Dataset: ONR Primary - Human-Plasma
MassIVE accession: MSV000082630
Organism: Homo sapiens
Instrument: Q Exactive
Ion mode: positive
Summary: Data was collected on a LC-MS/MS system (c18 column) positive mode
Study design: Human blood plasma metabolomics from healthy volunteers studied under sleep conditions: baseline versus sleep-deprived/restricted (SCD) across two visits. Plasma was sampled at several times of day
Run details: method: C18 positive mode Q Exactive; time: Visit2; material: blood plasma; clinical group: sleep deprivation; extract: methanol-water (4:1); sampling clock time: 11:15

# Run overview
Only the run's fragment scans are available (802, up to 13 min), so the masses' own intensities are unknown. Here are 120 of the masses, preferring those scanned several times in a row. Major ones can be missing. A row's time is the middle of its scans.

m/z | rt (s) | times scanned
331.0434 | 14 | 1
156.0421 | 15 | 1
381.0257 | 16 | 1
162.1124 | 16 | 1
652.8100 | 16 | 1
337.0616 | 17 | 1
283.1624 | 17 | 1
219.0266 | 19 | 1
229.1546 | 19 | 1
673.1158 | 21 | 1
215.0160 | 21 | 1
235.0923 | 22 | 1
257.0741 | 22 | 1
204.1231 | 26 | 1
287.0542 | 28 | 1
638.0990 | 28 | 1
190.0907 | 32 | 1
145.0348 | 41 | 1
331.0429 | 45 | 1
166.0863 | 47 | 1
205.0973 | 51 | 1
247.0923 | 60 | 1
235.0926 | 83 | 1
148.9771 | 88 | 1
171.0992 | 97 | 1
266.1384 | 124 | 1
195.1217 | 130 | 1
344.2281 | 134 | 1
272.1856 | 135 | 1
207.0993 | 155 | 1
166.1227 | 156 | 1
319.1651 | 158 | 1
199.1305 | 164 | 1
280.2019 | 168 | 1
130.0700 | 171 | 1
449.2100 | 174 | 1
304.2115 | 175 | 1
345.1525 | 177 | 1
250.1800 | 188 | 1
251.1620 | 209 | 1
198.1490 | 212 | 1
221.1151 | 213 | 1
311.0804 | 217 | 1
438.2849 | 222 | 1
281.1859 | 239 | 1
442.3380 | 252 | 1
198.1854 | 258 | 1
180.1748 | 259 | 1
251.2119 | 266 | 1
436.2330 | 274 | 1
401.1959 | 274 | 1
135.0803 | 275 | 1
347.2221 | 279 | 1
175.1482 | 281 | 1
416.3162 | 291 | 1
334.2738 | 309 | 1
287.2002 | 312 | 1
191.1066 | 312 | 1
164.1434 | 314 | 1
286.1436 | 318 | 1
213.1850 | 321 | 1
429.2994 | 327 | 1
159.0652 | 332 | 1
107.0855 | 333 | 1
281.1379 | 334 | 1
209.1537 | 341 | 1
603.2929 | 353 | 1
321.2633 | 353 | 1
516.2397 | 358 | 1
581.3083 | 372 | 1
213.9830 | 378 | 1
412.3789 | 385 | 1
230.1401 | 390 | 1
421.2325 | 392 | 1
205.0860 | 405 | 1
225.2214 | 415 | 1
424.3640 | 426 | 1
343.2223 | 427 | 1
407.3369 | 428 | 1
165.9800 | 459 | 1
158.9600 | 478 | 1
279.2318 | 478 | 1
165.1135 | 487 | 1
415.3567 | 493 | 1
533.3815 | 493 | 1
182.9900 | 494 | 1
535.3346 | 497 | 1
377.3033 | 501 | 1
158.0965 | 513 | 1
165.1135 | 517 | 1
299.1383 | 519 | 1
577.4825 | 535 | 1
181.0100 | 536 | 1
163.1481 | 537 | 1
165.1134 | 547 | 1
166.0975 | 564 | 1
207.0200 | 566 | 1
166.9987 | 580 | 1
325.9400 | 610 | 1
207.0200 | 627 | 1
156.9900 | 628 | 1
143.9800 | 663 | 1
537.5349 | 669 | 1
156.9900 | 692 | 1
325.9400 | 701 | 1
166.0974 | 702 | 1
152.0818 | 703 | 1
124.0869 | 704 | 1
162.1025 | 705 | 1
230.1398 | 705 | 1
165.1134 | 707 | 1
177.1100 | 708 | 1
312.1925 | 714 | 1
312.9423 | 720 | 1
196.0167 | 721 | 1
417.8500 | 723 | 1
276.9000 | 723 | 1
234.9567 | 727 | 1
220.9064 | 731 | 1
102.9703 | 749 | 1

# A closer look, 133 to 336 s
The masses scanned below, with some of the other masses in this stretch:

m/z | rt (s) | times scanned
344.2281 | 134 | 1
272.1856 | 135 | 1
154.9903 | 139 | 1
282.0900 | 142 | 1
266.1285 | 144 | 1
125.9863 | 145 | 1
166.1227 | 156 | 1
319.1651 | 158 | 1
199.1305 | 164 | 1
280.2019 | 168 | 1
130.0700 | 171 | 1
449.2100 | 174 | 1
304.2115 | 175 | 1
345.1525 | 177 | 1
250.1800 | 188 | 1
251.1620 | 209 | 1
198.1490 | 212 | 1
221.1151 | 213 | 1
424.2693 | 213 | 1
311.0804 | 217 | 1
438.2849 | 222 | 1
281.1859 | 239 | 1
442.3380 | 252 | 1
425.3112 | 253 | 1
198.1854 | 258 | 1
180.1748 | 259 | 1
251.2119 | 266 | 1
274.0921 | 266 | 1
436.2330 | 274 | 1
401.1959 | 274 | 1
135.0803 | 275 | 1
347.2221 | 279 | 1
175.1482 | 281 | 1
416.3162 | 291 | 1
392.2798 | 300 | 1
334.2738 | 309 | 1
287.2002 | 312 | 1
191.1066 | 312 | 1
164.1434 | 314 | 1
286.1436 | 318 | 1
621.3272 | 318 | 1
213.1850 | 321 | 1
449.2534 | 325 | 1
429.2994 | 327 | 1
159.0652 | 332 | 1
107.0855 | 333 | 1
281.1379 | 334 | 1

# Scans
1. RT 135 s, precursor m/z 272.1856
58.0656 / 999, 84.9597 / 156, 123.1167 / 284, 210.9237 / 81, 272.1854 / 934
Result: Tentative composition C14H26NO4+.
Chance of each structure for C14H25NO4 [M+H]+: COC(=O)CCC(=O)OC1CC(C)(C)NC(C)(C)C1: 0.11; CC1(C)CC(OC(=O)CCCC(=O)O)CC(C)(C)N1: 0.06; CC(CC(=O)OC1CC(C)(C)NC(C)(C)C1)C(=O)O: 0.05; other: 0.78
Assigned peaks: 272.1854 C14H26NO4+ (precursor); 123.1167 C9H15+; 58.0656 C3H8N+

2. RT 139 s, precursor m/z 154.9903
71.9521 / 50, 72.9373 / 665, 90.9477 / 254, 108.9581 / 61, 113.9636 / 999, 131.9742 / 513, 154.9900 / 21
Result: Likely inorganic or metal-containing ion.

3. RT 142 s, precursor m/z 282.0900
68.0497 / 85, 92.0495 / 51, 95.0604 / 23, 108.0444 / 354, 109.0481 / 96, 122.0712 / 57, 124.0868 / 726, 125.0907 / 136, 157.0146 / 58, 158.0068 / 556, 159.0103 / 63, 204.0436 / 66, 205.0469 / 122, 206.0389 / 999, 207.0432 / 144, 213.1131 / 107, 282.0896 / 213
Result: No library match. Formula: undetermined. Small ions: 124.0868 C6H10N3+, 122.0712 C6H8N3+, 108.0444 C6H6NO+, 92.0495 C6H6N+, 68.0497 C4H6N+.

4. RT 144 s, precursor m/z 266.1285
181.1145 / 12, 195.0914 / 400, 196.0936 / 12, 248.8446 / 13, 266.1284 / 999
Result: Likely formula C16H15N3O ([M+H]+, ion C16H16N3O+).
Assigned peaks: 266.1284 C16H16N3O+ (precursor); 195.0914 C13H11N2+

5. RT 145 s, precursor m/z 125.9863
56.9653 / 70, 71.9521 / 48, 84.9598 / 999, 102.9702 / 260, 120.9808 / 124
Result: Probably not a sample metabolite as such: calcium adduct ion, CaC3H4NO2+.

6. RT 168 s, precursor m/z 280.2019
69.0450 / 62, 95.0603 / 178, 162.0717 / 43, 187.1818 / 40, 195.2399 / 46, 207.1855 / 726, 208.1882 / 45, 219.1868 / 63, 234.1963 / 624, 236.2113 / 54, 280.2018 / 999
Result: The ion is C15H26N3O2+.
Assigned peaks: 280.2018 C15H26N3O2+ (precursor); 236.2113 C14H26N3+; 234.1963 C14H24N3+; 207.1855 C13H23N2+; 95.0603 C5H7N2+; 69.0450 C3H5N2+

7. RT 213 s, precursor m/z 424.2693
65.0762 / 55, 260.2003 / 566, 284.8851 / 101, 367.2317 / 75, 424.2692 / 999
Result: The ion is C23H38NO6+.
Assigned peaks: 424.2692 C23H38NO6+ (precursor); 260.2003 C17H26NO+

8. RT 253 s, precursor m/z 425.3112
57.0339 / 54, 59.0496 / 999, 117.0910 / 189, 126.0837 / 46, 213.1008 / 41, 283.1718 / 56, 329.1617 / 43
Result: PPG (7), CC(O)COC(C)COC(C)COC(C)COC(C)COC(C)COC(C)CO; C21H44O8, [M+H]+. No standard was run.
Chance of each structure for C21H44O8 [M+H]+: PPG (7), CC(O)COC(C)COC(C)COC(C)COC(C)COC(C)COC(C)CO: 0.96; other: 0.04
Assigned peaks: 117.0910 C6H13O2+; 59.0496 C3H7O+; 57.0339 C3H5O+

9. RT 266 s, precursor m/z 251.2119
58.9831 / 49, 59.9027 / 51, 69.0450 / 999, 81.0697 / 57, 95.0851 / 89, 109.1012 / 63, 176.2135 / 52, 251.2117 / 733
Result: Likely formula C15H26N2O ([M+H]+, ion C15H27N2O+).
Chance of each structure for C15H26N2O [M+H]+: 2-imidazol-1-ylcyclododecan-1-ol, OC1CCCCCCCCCCC1n1ccnc1: 0.46; 2-pyrazol-1-ylcyclododecan-1-ol, OC1CCCCCCCCCCC1n1cccn1: 0.10; 1-imidazol-1-yldodecan-1-one, CCCCCCCCCCCC(=O)n1ccnc1: 0.03; other: 0.41
Assigned peaks: 251.2117 C15H27N2O+ (precursor); 109.1012 C8H13+; 95.0851 C7H11+; 81.0697 C6H9+; 69.0450 C3H5N2+

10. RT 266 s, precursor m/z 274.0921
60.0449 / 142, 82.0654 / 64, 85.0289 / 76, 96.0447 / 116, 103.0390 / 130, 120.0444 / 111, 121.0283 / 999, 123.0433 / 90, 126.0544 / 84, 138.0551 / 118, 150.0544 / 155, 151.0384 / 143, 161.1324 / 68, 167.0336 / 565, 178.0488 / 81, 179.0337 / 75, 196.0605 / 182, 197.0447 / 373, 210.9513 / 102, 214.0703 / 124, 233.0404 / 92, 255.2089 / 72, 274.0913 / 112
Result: The ion is C11H16NO7+. Class: Organooxygen compounds.
Assigned peaks: 274.0913 C11H16NO7+ (precursor); 214.0703 C9H12NO5+; 197.0447 C9H9O5+; 196.0605 C9H10NO4+; 179.0337 C9H7O4+; 167.0336 C8H7O4+; 151.0384 C8H7O3+; 150.0544 C8H8NO2+; 138.0551 C7H8NO2+; 126.0544 C6H8NO2+; 123.0433 C7H7O2+; 121.0283 C7H5O2+; 120.0444 C7H6NO+; 103.0390 C4H7O3+; 96.0447 C5H6NO+; 85.0289 C4H5O2+; 82.0654 C5H8N+; 60.0449 C2H6NO+

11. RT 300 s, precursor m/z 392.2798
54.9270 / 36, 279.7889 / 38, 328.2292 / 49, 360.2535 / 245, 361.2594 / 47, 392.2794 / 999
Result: The ion is C23H38NO4+.
Chance of each structure for C23H37NO4 [M+H]+: CCN1CC2(C)CCC(OC)C34C5CC6C(OC)CC(O)(C(CC23)C14)C5C6O: 0.33; CCN1CC2(C)CCC(O)C34C5CC6C(OC)CC(O)(C(CC23)C14)C5C6OC: 0.14; CCN1CC2CCC(OC)C34C2CC(C)(C13)C1(O)CC(OC)C2CC4C1C2O: 0.09; other: 0.44
Assigned peaks: 392.2794 C23H38NO4+ (precursor); 360.2535 C22H34NO3+

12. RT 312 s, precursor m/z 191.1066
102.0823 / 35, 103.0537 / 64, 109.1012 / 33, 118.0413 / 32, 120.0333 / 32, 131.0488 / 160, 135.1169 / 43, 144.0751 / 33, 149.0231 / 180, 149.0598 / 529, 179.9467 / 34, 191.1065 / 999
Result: The ion is C12H15O2+.
Chance of each structure for C12H14O2 [M+H]+: Propyl cinnamate, CCCOC(=O)C=Cc1ccccc1: 0.45; Isopropyl cinnamate, CC(C)OC(=O)C=Cc1ccccc1: 0.20; other: 0.35
Assigned peaks: 191.1065 C12H15O2+ (precursor); 149.0598 C9H9O2+; 135.1169 C10H15+; 131.0488 C9H7O+; 109.1012 C8H13+; 103.0537 C8H7+

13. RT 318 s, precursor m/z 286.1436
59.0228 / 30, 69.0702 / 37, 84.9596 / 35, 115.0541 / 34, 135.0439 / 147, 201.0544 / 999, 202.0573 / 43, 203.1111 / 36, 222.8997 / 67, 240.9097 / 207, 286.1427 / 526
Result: The ion is C17H20NO3+. Class: Benzodioxoles.
Assigned peaks: 286.1427 C17H20NO3+ (precursor); 201.0544 C12H9O3+; 135.0439 C8H7O2+

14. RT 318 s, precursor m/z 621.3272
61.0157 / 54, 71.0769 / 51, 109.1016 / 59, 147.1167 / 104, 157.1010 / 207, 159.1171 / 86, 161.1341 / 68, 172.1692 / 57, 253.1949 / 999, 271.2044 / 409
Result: The ion is C33H49O11+.
Assigned peaks: 271.2044 C19H27O+; 253.1949 C19H25+; 159.1171 C12H15+; 157.1010 C12H13+; 147.1167 C11H15+; 109.1016 C8H13+

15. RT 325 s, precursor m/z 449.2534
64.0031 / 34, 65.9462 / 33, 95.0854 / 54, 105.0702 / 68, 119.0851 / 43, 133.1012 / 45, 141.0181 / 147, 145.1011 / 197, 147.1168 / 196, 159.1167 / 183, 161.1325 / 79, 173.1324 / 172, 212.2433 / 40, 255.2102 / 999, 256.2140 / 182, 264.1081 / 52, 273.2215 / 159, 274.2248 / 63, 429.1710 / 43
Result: The ion is C25H37O7+. Class: Steroids and steroid derivatives.
Assigned peaks: 273.2215 C19H29O+; 255.2102 C19H27+; 173.1324 C13H17+; 161.1325 C12H17+; 159.1167 C12H15+; 147.1168 C11H15+; 145.1011 C11H13+; 141.0181 C6H5O4+; 133.1012 C10H13+; 119.0851 C9H11+; 105.0702 C8H9+; 95.0854 C7H11+

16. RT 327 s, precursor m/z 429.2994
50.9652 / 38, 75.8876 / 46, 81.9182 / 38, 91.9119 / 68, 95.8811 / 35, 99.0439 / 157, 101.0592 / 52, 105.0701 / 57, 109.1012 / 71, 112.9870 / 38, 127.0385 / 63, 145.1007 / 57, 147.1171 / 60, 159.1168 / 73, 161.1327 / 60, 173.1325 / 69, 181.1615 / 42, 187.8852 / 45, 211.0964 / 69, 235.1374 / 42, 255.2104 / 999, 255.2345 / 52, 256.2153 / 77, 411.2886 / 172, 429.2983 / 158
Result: The ion is C27H41O4+.
Assigned peaks: 429.2983 C27H41O4+ (precursor); 411.2886 C27H39O3+; 255.2104 C19H27+; 211.0964 C11H15O4+; 173.1325 C13H17+; 161.1327 C12H17+; 159.1168 C12H15+; 147.1171 C11H15+; 145.1007 C11H13+; 127.0385 C6H7O3+; 109.1012 C8H13+; 105.0701 C8H9+; 101.0592 C5H9O2+; 99.0439 C5H7O2+

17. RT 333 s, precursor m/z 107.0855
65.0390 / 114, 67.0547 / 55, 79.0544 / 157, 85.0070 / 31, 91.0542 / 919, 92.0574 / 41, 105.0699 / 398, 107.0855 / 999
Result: The ion is C8H11+.
Assigned peaks: 107.0855 C8H11+ (precursor); 91.0542 C7H7+; 79.0544 C6H7+; 67.0547 C5H7+; 65.0390 C5H5+

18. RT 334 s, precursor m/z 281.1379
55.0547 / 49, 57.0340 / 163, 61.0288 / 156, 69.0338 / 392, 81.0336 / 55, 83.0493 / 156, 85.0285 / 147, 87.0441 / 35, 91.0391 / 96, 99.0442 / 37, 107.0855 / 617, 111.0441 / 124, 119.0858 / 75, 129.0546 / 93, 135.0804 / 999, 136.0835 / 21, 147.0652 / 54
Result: The ion is C15H21O5+.
Chance of each structure for C15H22O6 [M+H-H2O]+: Cc1ccc(C2OC(CO)C(O)C(C(O)CO)O2)cc1C: 0.27; Cc1ccc(C2OCC(O)C(C(O)C(O)CO)O2)cc1C: 0.09; Cc1ccc(C2OCC(O)C(C(O)C(O)CO)O2)c(C)c1: 0.07; other: 0.57
Assigned peaks: 147.0652 C6H11O4+; 135.0804 C9H11O+; 129.0546 C6H9O3+; 119.0858 C9H11+; 111.0441 C6H7O2+; 107.0855 C8H11+; 91.0391 C3H7O3+; 85.0285 C4H5O2+; 83.0493 C5H7O+; 81.0336 C5H5O+; 69.0338 C4H5O+; 61.0288 C2H5O2+; 57.0340 C3H5O+; 55.0547 C4H7+

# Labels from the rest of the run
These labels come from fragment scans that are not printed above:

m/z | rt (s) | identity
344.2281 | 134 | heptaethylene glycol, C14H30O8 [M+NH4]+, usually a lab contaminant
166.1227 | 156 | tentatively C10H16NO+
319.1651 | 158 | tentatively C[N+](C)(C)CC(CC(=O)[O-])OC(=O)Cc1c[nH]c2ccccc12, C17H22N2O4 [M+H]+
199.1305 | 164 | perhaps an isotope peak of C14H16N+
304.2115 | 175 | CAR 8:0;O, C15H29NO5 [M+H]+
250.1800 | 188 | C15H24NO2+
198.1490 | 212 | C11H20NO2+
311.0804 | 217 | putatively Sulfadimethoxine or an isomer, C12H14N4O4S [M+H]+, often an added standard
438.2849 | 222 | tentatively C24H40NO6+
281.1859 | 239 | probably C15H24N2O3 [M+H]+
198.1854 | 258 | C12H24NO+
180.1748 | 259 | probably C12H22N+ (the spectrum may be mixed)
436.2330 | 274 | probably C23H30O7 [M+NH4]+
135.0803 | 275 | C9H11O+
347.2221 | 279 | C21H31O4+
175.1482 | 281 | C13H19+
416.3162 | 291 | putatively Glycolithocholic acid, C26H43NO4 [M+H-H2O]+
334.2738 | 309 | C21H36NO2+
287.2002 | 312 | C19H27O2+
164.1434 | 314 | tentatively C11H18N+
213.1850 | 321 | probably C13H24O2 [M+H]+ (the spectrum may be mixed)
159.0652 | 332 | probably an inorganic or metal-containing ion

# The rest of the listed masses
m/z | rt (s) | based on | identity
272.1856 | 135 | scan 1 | tentatively C14H26NO4+
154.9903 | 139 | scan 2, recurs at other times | probably an inorganic or metal-containing ion (perhaps background, or a peak's tail)
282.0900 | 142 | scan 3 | unlabelled
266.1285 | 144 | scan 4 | probably C16H15N3O [M+H]+
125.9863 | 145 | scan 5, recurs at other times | probably a calcium adduct ion (perhaps background, or a peak's tail)
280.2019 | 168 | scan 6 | C15H26N3O2+
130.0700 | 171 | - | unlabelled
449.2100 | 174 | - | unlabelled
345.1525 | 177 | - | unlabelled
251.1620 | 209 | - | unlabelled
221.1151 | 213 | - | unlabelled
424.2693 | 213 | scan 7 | C23H38NO6+
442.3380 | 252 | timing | probably [M+NH4]+ of the molecule that gives 425.3112 (PPG (7)), usually a lab contaminant
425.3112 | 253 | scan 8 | PPG (7), C21H44O8 [M+H]+, usually a lab contaminant
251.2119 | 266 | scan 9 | probably C15H26N2O [M+H]+
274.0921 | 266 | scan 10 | C11H16NO7+
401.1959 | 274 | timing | probably [M+H-H2O]+ of the molecule that gives 436.2330 (C23H30O7)
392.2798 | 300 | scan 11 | C23H38NO4+
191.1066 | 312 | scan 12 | C12H15O2+
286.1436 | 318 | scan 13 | C17H20NO3+
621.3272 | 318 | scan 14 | C33H49O11+
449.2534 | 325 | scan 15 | C25H37O7+
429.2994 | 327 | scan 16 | C27H41O4+
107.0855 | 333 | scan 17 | C8H11+
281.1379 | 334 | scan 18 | C15H21O5+

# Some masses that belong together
- At 253 s, 2 masses probably come from one molecule, PPG (7) (C21H44O8), usually a lab contaminant: 425.3112 [M+H]+ and 442.3380 [M+NH4]+.
- At 274 s, 2 masses probably come from one molecule, C23H30O7: 436.2330 [M+NH4]+ and 401.1959 [M+H-H2O]+.